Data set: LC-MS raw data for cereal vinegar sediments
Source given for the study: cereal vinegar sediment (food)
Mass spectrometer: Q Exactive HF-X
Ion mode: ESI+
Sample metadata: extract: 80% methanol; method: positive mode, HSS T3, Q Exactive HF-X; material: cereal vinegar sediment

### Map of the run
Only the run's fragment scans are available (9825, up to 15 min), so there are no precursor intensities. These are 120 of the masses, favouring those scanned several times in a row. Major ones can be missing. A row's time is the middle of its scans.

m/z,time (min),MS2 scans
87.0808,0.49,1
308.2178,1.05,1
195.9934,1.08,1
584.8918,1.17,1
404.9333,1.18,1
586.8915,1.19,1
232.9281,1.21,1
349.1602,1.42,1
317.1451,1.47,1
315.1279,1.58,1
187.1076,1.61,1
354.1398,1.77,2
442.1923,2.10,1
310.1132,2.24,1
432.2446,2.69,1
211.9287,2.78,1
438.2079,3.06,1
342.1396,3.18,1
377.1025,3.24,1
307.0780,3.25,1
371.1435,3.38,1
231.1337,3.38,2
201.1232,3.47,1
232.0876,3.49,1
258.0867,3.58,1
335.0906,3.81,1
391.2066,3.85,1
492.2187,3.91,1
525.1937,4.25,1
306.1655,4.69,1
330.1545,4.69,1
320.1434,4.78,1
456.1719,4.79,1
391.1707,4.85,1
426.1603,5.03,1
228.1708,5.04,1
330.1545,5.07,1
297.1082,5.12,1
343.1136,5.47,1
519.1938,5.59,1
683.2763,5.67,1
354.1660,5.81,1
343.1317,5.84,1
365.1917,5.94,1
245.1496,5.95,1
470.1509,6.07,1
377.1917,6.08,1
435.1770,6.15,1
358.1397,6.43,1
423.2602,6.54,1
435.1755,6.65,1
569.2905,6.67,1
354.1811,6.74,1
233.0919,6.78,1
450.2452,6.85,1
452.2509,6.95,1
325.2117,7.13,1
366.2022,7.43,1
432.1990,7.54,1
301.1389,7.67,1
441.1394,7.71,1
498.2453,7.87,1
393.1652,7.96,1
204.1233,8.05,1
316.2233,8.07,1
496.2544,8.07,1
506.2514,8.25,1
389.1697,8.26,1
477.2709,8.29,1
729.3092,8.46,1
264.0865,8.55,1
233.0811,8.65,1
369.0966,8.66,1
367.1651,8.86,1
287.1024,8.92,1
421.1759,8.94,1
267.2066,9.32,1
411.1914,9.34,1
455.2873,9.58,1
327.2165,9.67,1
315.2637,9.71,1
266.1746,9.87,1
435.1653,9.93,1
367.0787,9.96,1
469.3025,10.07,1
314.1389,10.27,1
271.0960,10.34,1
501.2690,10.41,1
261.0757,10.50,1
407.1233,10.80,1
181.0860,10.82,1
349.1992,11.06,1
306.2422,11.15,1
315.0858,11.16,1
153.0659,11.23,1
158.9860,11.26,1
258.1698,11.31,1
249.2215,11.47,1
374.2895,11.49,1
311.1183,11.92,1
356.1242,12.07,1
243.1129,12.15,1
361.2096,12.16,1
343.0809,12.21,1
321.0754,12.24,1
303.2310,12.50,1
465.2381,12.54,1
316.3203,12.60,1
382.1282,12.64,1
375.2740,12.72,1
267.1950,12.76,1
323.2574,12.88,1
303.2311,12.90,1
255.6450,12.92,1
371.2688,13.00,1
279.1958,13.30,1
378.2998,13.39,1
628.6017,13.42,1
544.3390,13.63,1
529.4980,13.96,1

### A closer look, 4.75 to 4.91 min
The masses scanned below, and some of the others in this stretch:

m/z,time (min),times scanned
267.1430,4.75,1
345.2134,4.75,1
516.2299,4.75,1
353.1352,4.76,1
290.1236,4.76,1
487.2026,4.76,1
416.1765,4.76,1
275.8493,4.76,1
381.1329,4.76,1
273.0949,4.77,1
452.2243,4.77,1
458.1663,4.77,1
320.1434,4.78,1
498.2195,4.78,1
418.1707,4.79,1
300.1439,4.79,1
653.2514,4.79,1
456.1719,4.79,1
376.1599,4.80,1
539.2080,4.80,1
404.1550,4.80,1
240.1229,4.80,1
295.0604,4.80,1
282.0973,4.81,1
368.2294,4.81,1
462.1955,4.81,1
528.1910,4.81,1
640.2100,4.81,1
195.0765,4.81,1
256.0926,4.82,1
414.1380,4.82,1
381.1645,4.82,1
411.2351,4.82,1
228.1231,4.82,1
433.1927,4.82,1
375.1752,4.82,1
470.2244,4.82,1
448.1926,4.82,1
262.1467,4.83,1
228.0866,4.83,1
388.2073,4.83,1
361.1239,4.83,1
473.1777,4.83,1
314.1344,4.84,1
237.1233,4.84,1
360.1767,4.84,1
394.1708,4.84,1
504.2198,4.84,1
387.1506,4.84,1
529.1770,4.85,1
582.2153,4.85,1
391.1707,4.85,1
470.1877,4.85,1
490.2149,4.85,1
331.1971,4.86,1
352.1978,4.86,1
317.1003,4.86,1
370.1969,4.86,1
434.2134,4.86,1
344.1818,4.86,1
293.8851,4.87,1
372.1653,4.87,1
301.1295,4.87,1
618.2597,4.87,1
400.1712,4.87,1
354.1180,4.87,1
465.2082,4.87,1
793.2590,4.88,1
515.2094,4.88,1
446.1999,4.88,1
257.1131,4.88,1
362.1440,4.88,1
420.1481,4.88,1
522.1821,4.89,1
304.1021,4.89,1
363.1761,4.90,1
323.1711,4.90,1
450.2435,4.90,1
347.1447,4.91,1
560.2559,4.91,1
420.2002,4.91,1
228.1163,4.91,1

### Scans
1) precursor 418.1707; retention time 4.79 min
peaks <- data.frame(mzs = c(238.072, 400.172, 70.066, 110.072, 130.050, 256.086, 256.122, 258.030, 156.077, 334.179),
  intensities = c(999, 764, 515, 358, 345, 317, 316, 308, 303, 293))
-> Tentative composition C18H28NO10+. This spectrum alone may not be enough to confirm it. Estimated probability 0.59.
Peak formulas, by exact mass:
m/z 238.072 C11H12NO5+ loss of C7H16O5

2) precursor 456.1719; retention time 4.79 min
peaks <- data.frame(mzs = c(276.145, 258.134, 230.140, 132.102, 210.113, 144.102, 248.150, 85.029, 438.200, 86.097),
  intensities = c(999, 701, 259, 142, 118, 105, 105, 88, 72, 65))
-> Candidate ion formulas, none certain: C17H30NO13+, score 0.67. Assuming C17H30NO13+: fragments: 276.145 C12H22NO6+, 258.134 C12H20NO5+, 248.150 C11H22NO5+, 230.140 C11H20NO4+, 210.113 C11H16NO3+, 85.029 C4H5O2+.

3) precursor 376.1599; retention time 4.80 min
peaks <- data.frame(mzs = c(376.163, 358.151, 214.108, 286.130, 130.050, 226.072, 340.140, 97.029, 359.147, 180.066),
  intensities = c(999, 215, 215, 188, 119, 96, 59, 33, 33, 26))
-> The ion is C16H26NO9+. This ion alone may not settle the call. Estimated probability 0.91.
Peak formulas, by exact mass:
m/z 97.029 C5H5O2+
m/z 130.050 C5H8NO3+
m/z 180.066 C9H10NO3+ loss of C7H16O6
m/z 214.108 C10H16NO4+ loss of C6H10O5
m/z 226.072 C10H12NO5+ loss of C6H14O4
m/z 286.130 C13H20NO6+ loss of C3H6O3
m/z 340.140 C16H22NO7+ loss of 2 H2O
m/z 358.151 C16H24NO8+ loss of H2O
m/z 376.163 C16H26NO9+ (precursor)

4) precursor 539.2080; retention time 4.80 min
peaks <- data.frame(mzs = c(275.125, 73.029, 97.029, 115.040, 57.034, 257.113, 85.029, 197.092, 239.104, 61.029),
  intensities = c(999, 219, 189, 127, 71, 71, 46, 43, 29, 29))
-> The ion is C21H35N2O14+. Estimated probability 0.96. Likely class: Carboxylic acids and derivatives.
Peak formulas, by exact mass:
m/z 57.034 C3H5O+
m/z 73.029 C3H5O2+
m/z 85.029 C4H5O2+
m/z 97.029 C5H5O2+
m/z 115.040 C5H7O3+
m/z 197.092 C9H13N2O3+
m/z 257.113 C11H17N2O5+
m/z 275.125 C11H19N2O6+

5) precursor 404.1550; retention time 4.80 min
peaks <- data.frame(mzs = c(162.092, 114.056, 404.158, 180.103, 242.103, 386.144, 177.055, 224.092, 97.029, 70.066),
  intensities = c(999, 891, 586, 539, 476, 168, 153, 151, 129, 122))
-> Precursor ion composition C17H26NO10+; no structure assigned.
Peak formulas, by exact mass:
m/z 70.066 C4H8N+
m/z 97.029 C5H5O2+
m/z 114.056 C5H8NO2+
m/z 162.092 C10H12NO+
m/z 177.055 C10H9O3+
m/z 180.103 C10H14NO2+
m/z 224.092 C11H14NO4+ loss of C6H12O6
m/z 242.103 C11H16NO5+ loss of C6H10O5
m/z 404.158 C17H26NO10+ (precursor)

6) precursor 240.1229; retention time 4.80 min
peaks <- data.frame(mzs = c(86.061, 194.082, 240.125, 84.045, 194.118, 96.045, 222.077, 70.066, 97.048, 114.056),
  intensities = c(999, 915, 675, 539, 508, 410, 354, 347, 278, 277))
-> The ion is C12H18NO4+. Estimated probability 1.00.
Peak formulas, by exact mass:
m/z 70.066 C4H8N+ loss of C8H10O4
m/z 84.045 C4H6NO+ loss of C8H12O3
m/z 86.061 C4H8NO+ loss of C8H10O3
m/z 96.045 C5H6NO+ loss of C7H12O3
m/z 114.056 C5H8NO2+ loss of C7H10O2
m/z 194.082 C10H12NO3+ loss of C2H6O
m/z 194.118 C11H16NO2+ loss of CH2O2
m/z 240.125 C12H18NO4+ (precursor)

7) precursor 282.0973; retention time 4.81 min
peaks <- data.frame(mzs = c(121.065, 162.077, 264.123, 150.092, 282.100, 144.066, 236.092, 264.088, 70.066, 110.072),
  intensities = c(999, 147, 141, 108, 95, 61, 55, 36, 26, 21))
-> The ion is C13H16NO6+. Estimated probability 0.98.
Peak formulas, by exact mass:
m/z 121.065 C8H9O+ loss of C5H7NO5
m/z 144.066 C6H10NO3+ loss of C7H6O3
m/z 150.092 C9H12NO+ loss of C4H4O5
m/z 162.077 C6H12NO4+ loss of C7H4O2
m/z 236.092 C12H14NO4+ loss of CH2O2
m/z 282.100 C13H16NO6+ (precursor)

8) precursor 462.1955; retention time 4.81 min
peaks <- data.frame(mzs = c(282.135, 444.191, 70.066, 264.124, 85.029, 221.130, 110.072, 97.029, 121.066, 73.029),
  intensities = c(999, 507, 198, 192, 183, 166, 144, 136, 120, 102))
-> Ion C20H32NO11+, likely [M+H]+ of C20H31NO11; structure open. Estimated probability 0.93.
Peak formulas, by exact mass:
m/z 70.066 C4H8N+
m/z 73.029 C3H5O2+
m/z 85.029 C4H5O2+
m/z 97.029 C5H5O2+
m/z 121.066 C8H9O+
m/z 264.124 C14H18NO4+ loss of C6H14O7
m/z 282.135 C14H20NO5+ loss of C6H12O6

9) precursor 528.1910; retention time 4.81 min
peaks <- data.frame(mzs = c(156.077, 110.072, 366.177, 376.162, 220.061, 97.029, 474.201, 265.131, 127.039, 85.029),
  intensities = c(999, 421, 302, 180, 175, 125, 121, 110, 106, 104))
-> Low-mass fragments fit 156.077 C6H10N3O2+, 127.039 C6H7O3+, 110.072 C5H8N3+, 97.029 C5H5O2+, 85.029 C4H5O2+. Commonly read as 110.072 (histidine immonium), though other structures fit.

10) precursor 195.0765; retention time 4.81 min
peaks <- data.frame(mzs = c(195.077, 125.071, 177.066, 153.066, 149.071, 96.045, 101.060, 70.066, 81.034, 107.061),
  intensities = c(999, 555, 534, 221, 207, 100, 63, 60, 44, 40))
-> The ion is C9H11N2O3+. Estimated probability 0.99.
Peak formulas, by exact mass:
m/z 70.066 C4H8N+ loss of C5H3NO3
m/z 81.034 C5H5O+ loss of C4H6N2O2
m/z 96.045 C5H6NO+ loss of C4H5NO2
m/z 101.060 C5H9O2+ loss of C4H2N2O
m/z 107.061 C6H7N2+ loss of C3H4O3
m/z 125.071 C6H9N2O+ loss of C3H2O2
m/z 149.071 C8H9N2O+ loss of CH2O2
m/z 153.066 C7H9N2O2+ loss of C2H2O
m/z 177.066 C9H9N2O2+ loss of H2O
m/z 195.077 C9H11N2O3+ (precursor)

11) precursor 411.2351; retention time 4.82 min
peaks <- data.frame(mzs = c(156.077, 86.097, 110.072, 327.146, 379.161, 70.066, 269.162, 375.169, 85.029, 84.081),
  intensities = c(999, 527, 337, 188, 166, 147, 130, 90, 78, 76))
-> Tentative composition C18H31N6O5+. Estimated probability 0.62.
Peak formulas, by exact mass:
m/z 70.066 C4H8N+
m/z 84.081 C5H10N+
m/z 85.029 C4H5O2+
m/z 86.097 C5H12N+
m/z 110.072 C5H8N3+
m/z 156.077 C6H10N3O2+
m/z 269.162 C12H21N4O3+ loss of C6H10N2O2

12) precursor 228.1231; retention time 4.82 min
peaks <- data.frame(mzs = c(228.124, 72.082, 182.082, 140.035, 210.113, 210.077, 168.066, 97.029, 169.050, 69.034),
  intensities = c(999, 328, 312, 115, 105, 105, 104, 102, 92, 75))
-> The ion is C11H18NO4+. Estimated probability 1.00.
Peak formulas, by exact mass:
m/z 69.034 C4H5O+ loss of C7H13NO3
m/z 72.082 C4H10N+ loss of C7H8O4
m/z 97.029 C5H5O2+ loss of C6H13NO2
m/z 140.035 C6H6NO3+ loss of C5H12O
m/z 168.066 C8H10NO3+ loss of C3H8O
m/z 169.050 C8H9O4+ loss of C3H9N
m/z 182.082 C9H12NO3+ loss of C2H6O
m/z 210.113 C11H16NO3+ loss of H2O
m/z 228.124 C11H18NO4+ (precursor)

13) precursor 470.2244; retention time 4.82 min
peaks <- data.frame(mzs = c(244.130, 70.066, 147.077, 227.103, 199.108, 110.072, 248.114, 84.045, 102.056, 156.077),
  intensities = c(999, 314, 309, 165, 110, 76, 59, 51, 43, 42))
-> The ion is C20H32N5O8+. Estimated probability 1.00. Likely class: Polypeptides.
Peak formulas, by exact mass:
m/z 70.066 C4H8N+
m/z 84.045 C4H6NO+
m/z 102.056 C4H8NO2+
m/z 110.072 C5H8N3+
m/z 147.077 C5H11N2O3+
m/z 156.077 C6H10N3O2+
m/z 199.108 C9H15N2O3+
m/z 227.103 C10H15N2O4+
m/z 244.130 C10H18N3O4+
m/z 248.114 C10H18NO6+

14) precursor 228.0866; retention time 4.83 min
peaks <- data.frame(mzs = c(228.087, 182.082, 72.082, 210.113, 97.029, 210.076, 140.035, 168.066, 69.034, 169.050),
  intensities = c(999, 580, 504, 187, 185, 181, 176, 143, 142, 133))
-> The ion is C10H14NO5+. Estimated probability 0.99. Likely class: Carboxylic acids and derivatives.
Peak formulas, by exact mass:
m/z 69.034 C4H5O+ loss of C6H9NO4
m/z 72.082 C4H10N+ loss of C6H4O5
m/z 97.029 C5H5O2+ loss of C5H9NO3
m/z 140.035 C6H6NO3+ loss of C4H8O2
m/z 168.066 C8H10NO3+ loss of C2H4O2
m/z 169.050 C8H9O4+ loss of C2H5NO
m/z 182.082 C9H12NO3+ loss of CH2O2
m/z 210.076 C10H12NO4+ loss of H2O
m/z 228.087 C10H14NO5+ (precursor)

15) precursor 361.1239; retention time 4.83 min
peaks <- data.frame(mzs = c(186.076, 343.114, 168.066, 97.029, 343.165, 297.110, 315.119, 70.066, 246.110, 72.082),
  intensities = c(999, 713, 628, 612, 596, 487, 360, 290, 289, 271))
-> The ion is C14H21N2O9+. Estimated probability 0.97.
Peak formulas, by exact mass:
m/z 70.066 C4H8N+
m/z 72.082 C4H10N+
m/z 97.029 C5H5O2+
m/z 168.066 C8H10NO3+ loss of C6H11NO6
m/z 186.076 C8H12NO4+ loss of C6H9NO5
m/z 297.110 C13H17N2O6+ loss of CH2O2 + H2O
m/z 315.119 C13H19N2O7+ loss of CH2O2

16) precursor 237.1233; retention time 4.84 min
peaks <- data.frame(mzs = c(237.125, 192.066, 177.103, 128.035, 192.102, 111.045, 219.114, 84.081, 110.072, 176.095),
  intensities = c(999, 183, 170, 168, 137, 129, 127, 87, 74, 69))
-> The ion is C12H17N2O3+. Estimated probability 0.99.
Peak formulas, by exact mass:
m/z 84.081 C5H10N+ loss of C7H7NO3
m/z 111.045 C6H7O2+ loss of C6H10N2O
m/z 128.035 C5H6NO3+ loss of C7H11N
m/z 176.095 C10H12N2O+•
m/z 177.103 C10H13N2O+ loss of C2H4O2
m/z 192.066 C10H10NO3+ loss of C2H7N
m/z 219.114 C12H15N2O2+ loss of H2O
m/z 237.125 C12H17N2O3+ (precursor)

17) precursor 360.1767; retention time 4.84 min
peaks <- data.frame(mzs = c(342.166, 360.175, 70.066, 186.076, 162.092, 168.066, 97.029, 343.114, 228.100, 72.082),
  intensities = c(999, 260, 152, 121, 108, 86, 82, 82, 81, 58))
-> C15H26N3O7+ fits the precursor's mass; [M+H]+ of C15H25N3O7. Structure not assigned.
Peak formulas, by exact mass:
m/z 70.066 C4H8N+
m/z 72.082 C4H10N+
m/z 97.029 C5H5O2+
m/z 162.092 C10H12NO+ loss of C5H14N2O6
m/z 168.066 C8H10NO3+ loss of C7H16N2O4
m/z 342.166 C15H24N3O6+ loss of H2O
m/z 360.175 C15H26N3O7+ (precursor)

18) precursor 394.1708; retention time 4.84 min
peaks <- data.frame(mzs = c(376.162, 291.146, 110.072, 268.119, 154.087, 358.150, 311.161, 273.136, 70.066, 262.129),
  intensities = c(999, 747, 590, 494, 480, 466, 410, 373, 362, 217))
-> The ion is C16H28NO10+. Estimated probability 0.99.
Peak formulas, by exact mass:
m/z 70.066 C4H8N+
m/z 154.087 C8H12NO2+
m/z 262.129 C11H20NO6+ loss of C5H8O4
m/z 268.119 C13H18NO5+
m/z 273.136 C13H21O6+ loss of C3H7NO4
m/z 291.146 C13H23O7+ loss of C3H5NO3
m/z 376.162 C16H26NO9+ loss of H2O

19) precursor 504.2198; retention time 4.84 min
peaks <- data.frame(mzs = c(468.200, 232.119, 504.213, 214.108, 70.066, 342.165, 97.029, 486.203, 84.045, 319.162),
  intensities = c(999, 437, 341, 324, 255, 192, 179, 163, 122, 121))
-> Ion C21H34N3O11+, likely [M+H]+ of C21H33N3O11; structure open. Estimated probability 0.85.
Peak formulas, by exact mass:
m/z 70.066 C4H8N+
m/z 84.045 C4H6NO+
m/z 97.029 C5H5O2+
m/z 214.108 C10H16NO4+
m/z 232.119 C10H18NO5+
m/z 468.200 C21H30N3O9+ loss of 2 H2O

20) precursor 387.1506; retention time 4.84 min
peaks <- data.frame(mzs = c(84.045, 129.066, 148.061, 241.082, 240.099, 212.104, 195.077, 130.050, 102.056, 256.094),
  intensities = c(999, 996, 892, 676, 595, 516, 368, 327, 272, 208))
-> Ion C15H23N4O8+, likely [M+H]+ of C15H22N4O8; structure open. Estimated probability 0.98.
Peak formulas, by exact mass:
m/z 84.045 C4H6NO+
m/z 102.056 C4H8NO2+
m/z 129.066 C5H9N2O2+
m/z 130.050 C5H8NO3+
m/z 148.061 C5H10NO4+
m/z 195.077 C9H11N2O3+ loss of C6H12N2O5
m/z 212.104 C9H14N3O3+ loss of C6H9NO5
m/z 240.099 C10H14N3O4+ loss of C5H9NO4
m/z 241.082 C10H13N2O5+ loss of C5H10N2O3
m/z 256.094 C10H14N3O5+ loss of C5H9NO3

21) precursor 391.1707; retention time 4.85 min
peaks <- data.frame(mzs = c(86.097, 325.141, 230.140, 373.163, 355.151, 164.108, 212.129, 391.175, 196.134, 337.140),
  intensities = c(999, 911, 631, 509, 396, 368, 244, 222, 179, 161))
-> Tentative composition C16H27N2O9+. Estimated probability 0.81.
Peak formulas, by exact mass:
m/z 86.097 C5H12N+
m/z 164.108 C10H14NO+
m/z 196.134 C11H18NO2+ loss of C5H9NO7
m/z 212.129 C11H18NO3+ loss of C5H9NO6
m/z 230.140 C11H20NO4+ loss of C5H7NO5
m/z 325.141 C15H21N2O6+
m/z 337.140 C16H21N2O6+ loss of 3 H2O
m/z 355.151 C16H23N2O7+ loss of 2 H2O
m/z 373.163 C16H25N2O8+ loss of H2O
m/z 391.175 C16H27N2O9+ (precursor)

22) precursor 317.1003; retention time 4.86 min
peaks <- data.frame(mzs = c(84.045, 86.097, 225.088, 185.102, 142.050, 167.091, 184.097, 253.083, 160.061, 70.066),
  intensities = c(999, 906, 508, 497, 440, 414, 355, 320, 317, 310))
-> Low-mass fragments fit 160.061 C6H10NO4+, 142.050 C6H8NO3+, 86.097 C5H12N+, 84.045 C4H6NO+, 70.066 C4H8N+. Commonly read as 86.097 (leucine or isoleucine immonium), 84.045 (glutamate or glutamine fragment), 70.066 (proline immonium), though other structures fit.

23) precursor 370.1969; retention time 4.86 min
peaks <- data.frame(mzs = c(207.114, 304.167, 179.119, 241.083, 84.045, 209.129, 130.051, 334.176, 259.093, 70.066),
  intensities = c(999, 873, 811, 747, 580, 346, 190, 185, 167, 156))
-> Mass differences fit 2 H2O to 334.176. Candidate ion formulas, none certain: C17H28N3O6+, score 0.57. If right, neutral C17H27N3O6, [M+H]+. Assuming C17H28N3O6+: assigned product ions: 334.176 C17H24N3O4+, 304.167 C16H22N3O3+, 259.093 C10H15N2O6+, 241.083 C10H13N2O5+, 209.129 C11H17N2O2+, 207.114 C11H15N2O2+, 179.119 C10H15N2O+, 130.051 C5H8NO3+, 84.045 C4H6NO+, 70.066 C4H8N+.

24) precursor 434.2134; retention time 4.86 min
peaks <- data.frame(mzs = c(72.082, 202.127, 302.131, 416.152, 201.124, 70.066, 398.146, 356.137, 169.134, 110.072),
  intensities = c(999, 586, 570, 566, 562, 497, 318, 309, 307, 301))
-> Low-mass fragments fit 169.134 C9H17N2O+, 110.072 C5H8N3+, 72.082 C4H10N+, 70.066 C4H8N+. Commonly read as 110.072 (histidine immonium), 70.066 (proline immonium), though other structures fit.

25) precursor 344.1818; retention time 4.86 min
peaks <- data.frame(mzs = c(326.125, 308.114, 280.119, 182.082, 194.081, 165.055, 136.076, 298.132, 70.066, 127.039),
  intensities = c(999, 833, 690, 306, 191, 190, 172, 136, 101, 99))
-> The ion is C15H26N3O6+. A better scan would help confirm this.

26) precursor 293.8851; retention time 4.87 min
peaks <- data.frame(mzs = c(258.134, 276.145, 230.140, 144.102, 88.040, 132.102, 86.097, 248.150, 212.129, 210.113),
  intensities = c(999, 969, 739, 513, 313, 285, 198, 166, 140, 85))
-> Low-mass fragments fit 88.040 C3H6NO2+, 86.097 C5H12N+. Commonly read as 86.097 (leucine or isoleucine immonium), though other structures fit.

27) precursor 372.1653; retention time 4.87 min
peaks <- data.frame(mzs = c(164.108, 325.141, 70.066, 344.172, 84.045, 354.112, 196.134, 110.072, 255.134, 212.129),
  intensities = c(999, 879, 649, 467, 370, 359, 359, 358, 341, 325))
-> Tentative composition C17H26NO8+. Estimated probability 0.78.
Peak formulas, by exact mass:
m/z 70.066 C4H8N+
m/z 84.045 C4H6NO+
m/z 164.108 C10H14NO+
m/z 196.134 C11H18NO2+ loss of C6H8O6
m/z 212.129 C11H18NO3+ loss of C6H8O5
m/z 344.172 C16H26NO7+ loss of CO

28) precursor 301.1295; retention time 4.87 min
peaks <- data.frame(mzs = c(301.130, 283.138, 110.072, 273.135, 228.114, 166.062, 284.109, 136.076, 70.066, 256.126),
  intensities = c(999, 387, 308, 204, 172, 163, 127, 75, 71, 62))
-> Tentative composition C15H17N4O3+. Estimated probability 0.56.
Peak formulas, by exact mass:
m/z 70.066 C4H8N+
m/z 110.072 C5H8N3+ loss of C10H9NO3
m/z 136.076 C8H10NO+ loss of C7H7N3O2
m/z 166.062 C7H8N3O2+ loss of C8H9NO
m/z 228.114 C13H14N3O+ loss of C2H3NO2
m/z 273.135 C14H17N4O2+ loss of CO
m/z 301.130 C15H17N4O3+ (precursor)

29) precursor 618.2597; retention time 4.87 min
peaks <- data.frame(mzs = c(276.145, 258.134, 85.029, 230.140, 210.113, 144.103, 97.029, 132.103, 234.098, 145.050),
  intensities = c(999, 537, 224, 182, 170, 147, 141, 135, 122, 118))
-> Ion C24H44NO17+, likely [M+H]+ of C24H43NO17; structure open. Estimated probability 0.95.
Peak formulas, by exact mass:
m/z 85.029 C4H5O2+
m/z 97.029 C5H5O2+
m/z 132.103 C6H14NO2+
m/z 144.103 C7H14NO2+
m/z 145.050 C6H9O4+
m/z 210.113 C11H16NO3+
m/z 230.140 C11H20NO4+
m/z 234.098 C9H16NO6+
m/z 258.134 C12H20NO5+
m/z 276.145 C12H22NO6+

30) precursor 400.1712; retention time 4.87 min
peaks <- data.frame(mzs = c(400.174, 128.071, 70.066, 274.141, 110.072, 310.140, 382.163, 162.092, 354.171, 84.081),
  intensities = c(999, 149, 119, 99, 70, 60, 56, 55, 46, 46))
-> Tentative composition C17H26N3O8+. Estimated probability 0.85.
Peak formulas, by exact mass:
m/z 70.066 C4H8N+
m/z 84.081 C5H10N+
m/z 110.072 C5H8N3+
m/z 128.071 C6H10NO2+
m/z 162.092 C10H12NO+
m/z 274.141 C11H20N3O5+ loss of C6H6O3
m/z 310.140 C14H20N3O5+ loss of C3H6O3
m/z 382.163 C17H24N3O7+ loss of H2O
m/z 400.174 C17H26N3O8+ (precursor)

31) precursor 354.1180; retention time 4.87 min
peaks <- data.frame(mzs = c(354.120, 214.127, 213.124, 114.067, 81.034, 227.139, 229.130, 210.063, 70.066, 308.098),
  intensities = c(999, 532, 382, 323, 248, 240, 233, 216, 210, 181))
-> Low-mass fragments fit 114.067 C4H8N3O+, 81.034 C5H5O+, 70.066 C4H8N+. Commonly read as 70.066 (proline immonium), though other structures fit.

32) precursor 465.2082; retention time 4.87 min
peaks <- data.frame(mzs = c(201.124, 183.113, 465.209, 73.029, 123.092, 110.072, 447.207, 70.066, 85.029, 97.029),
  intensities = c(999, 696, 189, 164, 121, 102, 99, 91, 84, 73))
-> Low-mass fragments fit 123.092 C7H11N2+, 110.072 C5H8N3+, 97.029 C5H5O2+, 85.029 C4H5O2+, 73.029 C3H5O2+, 70.066 C4H8N+.

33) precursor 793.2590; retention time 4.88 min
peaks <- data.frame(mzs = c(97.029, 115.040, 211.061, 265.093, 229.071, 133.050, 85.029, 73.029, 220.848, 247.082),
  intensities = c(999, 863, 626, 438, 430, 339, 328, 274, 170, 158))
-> Low-mass fragments fit 115.040 C5H7O3+, 97.029 C5H5O2+, 85.029 C4H5O2+, 73.029 C3H5O2+.

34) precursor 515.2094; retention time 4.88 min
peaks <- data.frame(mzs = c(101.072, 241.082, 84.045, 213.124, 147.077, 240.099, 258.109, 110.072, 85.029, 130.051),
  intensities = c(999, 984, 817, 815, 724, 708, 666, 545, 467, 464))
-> The ion at 258.109 would be the monomer if this is a proton-bound dimer. Low-mass fragments fit 147.077 C5H11N2O3+, 130.051 C5H8NO3+, 110.072 C5H8N3+, 101.072 C4H9N2O+, 85.029 C4H5O2+, 84.045 C4H6NO+. Commonly read as 110.072 (histidine immonium), 84.045 (glutamate or glutamine fragment), though other structures fit. Candidate ion formulas, none certain: C20H31N6O10+, score 0.12.

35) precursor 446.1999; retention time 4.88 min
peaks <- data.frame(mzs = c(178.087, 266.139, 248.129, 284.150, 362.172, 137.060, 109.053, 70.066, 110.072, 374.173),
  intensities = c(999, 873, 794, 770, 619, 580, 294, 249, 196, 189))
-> Low-mass fragments fit 110.072 C5H8N3+, 70.066 C4H8N+. Commonly read as 110.072 (histidine immonium), 70.066 (proline immonium), though other structures fit. Candidate ion formulas, none certain: C24H32NO5S+, score 0.41.

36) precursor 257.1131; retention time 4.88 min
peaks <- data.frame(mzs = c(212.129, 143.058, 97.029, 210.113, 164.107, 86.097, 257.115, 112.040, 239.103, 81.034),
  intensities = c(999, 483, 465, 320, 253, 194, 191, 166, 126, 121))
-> The ion is C11H17N2O5+. This ion alone may not settle the call. Estimated probability 0.95.
Peak formulas, by exact mass:
m/z 81.034 C5H5O+ loss of C6H12N2O4
m/z 86.097 C5H12N+ loss of C6H5NO5
m/z 97.029 C5H5O2+ loss of C6H12N2O3
m/z 112.040 C5H6NO2+ loss of C6H11NO3
m/z 164.107 C10H14NO+ loss of CH3NO4
m/z 257.115 C11H17N2O5+ (precursor)

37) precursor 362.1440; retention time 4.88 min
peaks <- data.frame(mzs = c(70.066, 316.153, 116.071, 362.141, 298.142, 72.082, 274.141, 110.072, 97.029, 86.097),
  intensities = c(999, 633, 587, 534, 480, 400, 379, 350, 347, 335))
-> Low-mass fragments fit 116.071 C5H10NO2+, 110.072 C5H8N3+, 97.029 C5H5O2+, 86.097 C5H12N+, 72.082 C4H10N+, 70.066 C4H8N+. Commonly read as 110.072 (histidine immonium), 86.097 (leucine or isoleucine immonium), 70.066 (proline immonium), though other structures fit.

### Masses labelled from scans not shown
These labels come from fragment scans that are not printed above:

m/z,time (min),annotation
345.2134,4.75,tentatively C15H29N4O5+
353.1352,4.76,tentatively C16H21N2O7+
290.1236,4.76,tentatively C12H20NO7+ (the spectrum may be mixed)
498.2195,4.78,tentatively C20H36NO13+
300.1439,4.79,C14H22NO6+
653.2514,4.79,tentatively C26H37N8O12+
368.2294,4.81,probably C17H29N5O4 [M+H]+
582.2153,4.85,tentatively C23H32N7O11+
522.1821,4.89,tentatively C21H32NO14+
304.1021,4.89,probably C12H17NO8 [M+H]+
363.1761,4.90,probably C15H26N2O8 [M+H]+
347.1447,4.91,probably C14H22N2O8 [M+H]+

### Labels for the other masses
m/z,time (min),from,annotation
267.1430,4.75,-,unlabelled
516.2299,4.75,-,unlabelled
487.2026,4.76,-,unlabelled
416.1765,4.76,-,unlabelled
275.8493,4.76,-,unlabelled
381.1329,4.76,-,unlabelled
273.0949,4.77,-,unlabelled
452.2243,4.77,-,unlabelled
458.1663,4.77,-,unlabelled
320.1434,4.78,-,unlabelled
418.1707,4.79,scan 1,tentatively C18H28NO10+
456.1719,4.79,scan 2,unlabelled
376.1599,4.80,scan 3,probably C16H26NO9+
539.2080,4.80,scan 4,C21H35N2O14+
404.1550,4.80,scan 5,C17H26NO10+
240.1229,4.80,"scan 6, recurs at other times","C12H18NO4+ (perhaps background, or a peak's tail)"
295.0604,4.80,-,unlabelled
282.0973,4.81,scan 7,C13H16NO6+
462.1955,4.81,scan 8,probably C20H31NO11 [M+H]+
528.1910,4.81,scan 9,unlabelled
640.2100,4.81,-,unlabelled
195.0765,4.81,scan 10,C9H11N2O3+
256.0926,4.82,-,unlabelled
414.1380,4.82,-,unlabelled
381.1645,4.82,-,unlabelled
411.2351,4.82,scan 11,tentatively C18H31N6O5+
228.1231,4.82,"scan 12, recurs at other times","C11H18NO4+ (perhaps background, or a peak's tail)"
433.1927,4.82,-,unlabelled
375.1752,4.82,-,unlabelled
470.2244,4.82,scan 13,C20H32N5O8+
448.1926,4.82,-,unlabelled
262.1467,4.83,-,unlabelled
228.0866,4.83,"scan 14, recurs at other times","C10H14NO5+ (perhaps background, or a peak's tail)"
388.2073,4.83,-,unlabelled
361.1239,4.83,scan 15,C14H21N2O9+
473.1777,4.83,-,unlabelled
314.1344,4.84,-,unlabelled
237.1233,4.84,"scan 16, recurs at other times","C12H17N2O3+ (perhaps background, or a peak's tail)"
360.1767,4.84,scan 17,probably C15H25N3O7 [M+H]+
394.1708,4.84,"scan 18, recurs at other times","C16H28NO10+ (perhaps background, or a peak's tail)"
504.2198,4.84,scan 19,probably C21H33N3O11 [M+H]+
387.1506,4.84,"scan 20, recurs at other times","probably C15H22N4O8 [M+H]+ (perhaps background, or a peak's tail)"
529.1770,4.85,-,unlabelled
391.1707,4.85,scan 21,tentatively C16H27N2O9+
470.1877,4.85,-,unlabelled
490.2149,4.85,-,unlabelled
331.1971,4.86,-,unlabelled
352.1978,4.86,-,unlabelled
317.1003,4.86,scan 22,unlabelled
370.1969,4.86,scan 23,unlabelled
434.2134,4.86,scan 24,unlabelled
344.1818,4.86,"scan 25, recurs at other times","probably C15H26N3O6+ (perhaps background, or a peak's tail)"
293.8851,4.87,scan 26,unlabelled
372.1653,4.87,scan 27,tentatively C17H26NO8+
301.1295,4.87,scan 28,tentatively C15H17N4O3+
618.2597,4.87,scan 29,probably C24H43NO17 [M+H]+
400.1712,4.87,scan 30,tentatively C17H26N3O8+
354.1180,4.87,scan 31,unlabelled
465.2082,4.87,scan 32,unlabelled
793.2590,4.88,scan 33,unlabelled
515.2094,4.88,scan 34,unlabelled
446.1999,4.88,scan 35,unlabelled
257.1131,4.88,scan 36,probably C11H17N2O5+
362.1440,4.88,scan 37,unlabelled
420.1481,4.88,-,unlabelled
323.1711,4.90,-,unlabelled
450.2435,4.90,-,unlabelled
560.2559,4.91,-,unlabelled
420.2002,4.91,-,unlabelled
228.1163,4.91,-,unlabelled